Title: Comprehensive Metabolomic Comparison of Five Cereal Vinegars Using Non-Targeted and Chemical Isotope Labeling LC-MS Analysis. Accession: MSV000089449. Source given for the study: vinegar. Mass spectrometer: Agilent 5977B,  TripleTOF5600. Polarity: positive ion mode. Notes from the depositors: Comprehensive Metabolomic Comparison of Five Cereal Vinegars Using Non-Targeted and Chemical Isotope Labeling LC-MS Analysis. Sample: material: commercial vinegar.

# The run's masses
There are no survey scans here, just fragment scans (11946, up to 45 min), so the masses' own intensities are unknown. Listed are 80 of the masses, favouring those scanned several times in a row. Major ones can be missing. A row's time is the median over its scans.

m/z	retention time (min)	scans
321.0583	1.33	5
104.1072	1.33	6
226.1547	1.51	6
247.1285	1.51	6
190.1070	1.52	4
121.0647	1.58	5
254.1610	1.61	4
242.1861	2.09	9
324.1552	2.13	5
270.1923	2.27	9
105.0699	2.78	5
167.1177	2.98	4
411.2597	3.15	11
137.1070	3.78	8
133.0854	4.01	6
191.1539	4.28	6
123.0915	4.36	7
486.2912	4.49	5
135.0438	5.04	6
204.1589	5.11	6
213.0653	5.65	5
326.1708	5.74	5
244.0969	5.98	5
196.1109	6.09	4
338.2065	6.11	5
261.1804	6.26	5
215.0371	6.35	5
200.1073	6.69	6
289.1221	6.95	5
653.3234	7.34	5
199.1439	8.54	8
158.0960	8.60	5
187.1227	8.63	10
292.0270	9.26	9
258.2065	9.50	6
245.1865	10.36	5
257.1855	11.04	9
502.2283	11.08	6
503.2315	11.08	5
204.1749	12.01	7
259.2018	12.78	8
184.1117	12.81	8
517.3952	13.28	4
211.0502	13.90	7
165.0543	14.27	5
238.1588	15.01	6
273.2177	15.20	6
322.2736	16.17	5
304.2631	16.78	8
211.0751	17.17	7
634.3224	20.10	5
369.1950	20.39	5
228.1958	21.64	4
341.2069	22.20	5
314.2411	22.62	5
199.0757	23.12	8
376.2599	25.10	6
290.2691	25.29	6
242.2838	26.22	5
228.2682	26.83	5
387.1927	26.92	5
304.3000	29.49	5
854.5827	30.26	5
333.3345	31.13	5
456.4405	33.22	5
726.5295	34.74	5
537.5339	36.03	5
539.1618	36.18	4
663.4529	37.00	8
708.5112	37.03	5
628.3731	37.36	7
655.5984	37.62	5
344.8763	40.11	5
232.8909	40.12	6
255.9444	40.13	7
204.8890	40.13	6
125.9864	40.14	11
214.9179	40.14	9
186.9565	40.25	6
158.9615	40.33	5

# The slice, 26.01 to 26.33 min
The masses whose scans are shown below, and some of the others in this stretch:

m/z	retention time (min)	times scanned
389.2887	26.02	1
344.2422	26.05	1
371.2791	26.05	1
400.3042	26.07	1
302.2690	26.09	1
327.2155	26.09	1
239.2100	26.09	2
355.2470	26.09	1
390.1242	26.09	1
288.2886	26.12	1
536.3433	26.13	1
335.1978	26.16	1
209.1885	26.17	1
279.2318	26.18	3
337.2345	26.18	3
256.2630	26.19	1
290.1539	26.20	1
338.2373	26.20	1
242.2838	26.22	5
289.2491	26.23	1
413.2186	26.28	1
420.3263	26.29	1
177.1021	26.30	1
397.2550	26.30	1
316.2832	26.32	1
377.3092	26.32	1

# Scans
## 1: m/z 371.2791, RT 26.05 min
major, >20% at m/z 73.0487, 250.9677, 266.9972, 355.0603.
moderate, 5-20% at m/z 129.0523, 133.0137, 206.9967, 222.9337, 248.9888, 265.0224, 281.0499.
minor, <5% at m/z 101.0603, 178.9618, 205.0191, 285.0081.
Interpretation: Likely siloxane background ion.

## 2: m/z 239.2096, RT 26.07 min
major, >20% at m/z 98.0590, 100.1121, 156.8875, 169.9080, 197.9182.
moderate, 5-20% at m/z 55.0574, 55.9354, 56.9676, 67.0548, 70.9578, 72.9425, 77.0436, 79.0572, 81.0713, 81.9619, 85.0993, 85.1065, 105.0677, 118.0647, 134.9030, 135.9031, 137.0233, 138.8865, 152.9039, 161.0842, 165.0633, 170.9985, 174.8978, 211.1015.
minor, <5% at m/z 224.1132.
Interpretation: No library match. No confident formula. Fragments with one fitting formula: 100.1121 C6H14N+.

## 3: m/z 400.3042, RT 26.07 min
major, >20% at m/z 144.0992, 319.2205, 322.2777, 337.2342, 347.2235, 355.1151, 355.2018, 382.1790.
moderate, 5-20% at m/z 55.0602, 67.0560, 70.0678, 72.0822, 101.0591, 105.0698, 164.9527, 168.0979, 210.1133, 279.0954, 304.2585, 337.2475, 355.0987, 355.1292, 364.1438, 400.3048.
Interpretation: Ion formula probably C22H42NO5+. Much of the strong signal is not assigned to this ion.

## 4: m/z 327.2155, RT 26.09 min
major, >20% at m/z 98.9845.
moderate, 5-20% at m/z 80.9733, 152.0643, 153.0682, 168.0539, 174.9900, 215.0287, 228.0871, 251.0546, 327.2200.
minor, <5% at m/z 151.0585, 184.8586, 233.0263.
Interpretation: Ion formula probably C18H31O5+. This spectrum alone may not be enough to confirm it. Much of the strong signal is not assigned to this ion.

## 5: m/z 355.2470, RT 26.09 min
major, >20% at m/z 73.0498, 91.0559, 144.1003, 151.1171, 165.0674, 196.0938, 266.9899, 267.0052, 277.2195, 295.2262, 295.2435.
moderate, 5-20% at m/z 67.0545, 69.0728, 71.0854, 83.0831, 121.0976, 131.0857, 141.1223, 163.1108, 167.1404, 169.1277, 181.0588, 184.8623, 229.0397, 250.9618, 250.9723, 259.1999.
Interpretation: Ion formula C20H35O5+; adduct and structure open. Much of the strong signal is not assigned to this ion.

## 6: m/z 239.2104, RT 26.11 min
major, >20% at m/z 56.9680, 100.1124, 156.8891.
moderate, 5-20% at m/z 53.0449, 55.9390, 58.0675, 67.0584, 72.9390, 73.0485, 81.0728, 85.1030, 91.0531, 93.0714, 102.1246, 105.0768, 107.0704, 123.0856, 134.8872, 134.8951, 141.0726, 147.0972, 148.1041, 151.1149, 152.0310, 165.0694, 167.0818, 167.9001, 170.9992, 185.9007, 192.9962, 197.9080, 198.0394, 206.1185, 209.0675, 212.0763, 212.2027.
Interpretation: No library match. No confident formula. Fragments with one fitting formula: 100.1124 C6H14N+.

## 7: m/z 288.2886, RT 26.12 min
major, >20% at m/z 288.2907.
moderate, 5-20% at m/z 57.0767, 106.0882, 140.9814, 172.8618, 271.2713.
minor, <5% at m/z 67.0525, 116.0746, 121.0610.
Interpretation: Ion formula probably C17H38NO2+.

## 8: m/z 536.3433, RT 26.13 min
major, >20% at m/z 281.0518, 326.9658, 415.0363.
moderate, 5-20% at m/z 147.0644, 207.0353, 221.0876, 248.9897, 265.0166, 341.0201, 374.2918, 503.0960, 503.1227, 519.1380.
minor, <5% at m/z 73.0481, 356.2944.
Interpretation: Likely siloxane background ion.

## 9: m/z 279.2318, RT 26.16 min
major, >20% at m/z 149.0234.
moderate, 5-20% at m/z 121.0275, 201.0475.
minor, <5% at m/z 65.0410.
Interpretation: Ion formula probably C18H31O2+. This spectrum alone may not be enough to confirm it. Much of the strong signal is not assigned to this ion.

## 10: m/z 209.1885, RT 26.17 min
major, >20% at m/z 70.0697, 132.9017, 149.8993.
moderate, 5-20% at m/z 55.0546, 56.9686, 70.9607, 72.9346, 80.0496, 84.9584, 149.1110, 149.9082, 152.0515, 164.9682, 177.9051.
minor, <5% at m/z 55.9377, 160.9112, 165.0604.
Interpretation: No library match. No confident formula. Fragments with one fitting formula: 55.0546 C4H7+.

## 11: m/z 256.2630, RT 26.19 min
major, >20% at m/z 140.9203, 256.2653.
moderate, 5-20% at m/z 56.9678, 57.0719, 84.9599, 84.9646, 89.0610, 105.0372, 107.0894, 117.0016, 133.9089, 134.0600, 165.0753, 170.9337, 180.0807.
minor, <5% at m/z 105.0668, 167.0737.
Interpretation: Ion formula probably C16H34NO+. This spectrum alone may not be enough to confirm it.

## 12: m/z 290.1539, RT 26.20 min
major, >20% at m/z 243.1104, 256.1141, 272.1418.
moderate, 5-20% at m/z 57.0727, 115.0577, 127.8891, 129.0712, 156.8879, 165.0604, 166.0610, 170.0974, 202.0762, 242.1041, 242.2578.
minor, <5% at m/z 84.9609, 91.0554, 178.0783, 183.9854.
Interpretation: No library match. No confident formula. Fragments with one fitting formula: 170.0974 C12H12N+, 129.0712 C10H9+.

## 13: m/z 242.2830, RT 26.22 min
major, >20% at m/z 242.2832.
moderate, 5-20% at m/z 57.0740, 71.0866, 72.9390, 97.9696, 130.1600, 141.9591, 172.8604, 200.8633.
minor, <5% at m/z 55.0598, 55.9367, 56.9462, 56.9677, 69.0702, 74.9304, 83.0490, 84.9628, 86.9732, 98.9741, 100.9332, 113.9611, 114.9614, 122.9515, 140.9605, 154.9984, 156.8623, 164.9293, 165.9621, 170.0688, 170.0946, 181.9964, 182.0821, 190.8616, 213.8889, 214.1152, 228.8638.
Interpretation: Ion formula probably C16H36N+.

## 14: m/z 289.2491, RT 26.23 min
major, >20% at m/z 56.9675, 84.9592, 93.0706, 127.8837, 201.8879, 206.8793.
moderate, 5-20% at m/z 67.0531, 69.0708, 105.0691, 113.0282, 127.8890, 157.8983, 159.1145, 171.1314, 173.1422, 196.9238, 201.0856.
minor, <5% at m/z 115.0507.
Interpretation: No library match. No confident formula. Fragments with one fitting formula: 69.0708 C5H9+.

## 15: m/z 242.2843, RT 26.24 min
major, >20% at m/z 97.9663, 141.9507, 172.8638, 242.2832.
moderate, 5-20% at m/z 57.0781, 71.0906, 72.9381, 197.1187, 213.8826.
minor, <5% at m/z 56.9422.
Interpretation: Ion formula probably C16H36N+. Much of the strong signal is not assigned to this ion.

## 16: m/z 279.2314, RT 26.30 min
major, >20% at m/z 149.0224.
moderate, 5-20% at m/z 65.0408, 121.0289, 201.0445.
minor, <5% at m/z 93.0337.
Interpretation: Ion formula probably C18H31O2+. This spectrum alone may not be enough to confirm it. Much of the strong signal is not assigned to this ion.

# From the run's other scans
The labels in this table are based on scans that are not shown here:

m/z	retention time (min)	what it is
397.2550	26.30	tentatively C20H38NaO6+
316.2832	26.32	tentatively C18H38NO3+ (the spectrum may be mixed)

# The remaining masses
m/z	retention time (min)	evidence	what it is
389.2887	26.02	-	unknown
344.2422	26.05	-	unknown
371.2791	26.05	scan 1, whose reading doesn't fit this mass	unknown
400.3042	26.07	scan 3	tentatively C22H42NO5+ (the spectrum may be mixed)
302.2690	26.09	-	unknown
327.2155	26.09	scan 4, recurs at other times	tentatively C18H31O5+ (the spectrum may be mixed) (perhaps background, or a peak's tail)
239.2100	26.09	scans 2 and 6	unknown
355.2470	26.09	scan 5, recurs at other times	probably C20H35O5+ (the spectrum may be mixed) (perhaps background, or a peak's tail)
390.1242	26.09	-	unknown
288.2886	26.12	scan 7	tentatively C17H38NO2+
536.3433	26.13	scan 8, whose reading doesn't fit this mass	unknown
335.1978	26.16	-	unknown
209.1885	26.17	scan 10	unknown
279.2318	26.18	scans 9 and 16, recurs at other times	tentatively C18H31O2+ (the spectrum may be mixed) (perhaps background, or a peak's tail)
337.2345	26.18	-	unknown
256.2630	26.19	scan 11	tentatively C16H34NO+
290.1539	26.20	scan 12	unknown
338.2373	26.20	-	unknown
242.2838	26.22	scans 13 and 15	tentatively C16H36N+
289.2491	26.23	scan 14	unknown
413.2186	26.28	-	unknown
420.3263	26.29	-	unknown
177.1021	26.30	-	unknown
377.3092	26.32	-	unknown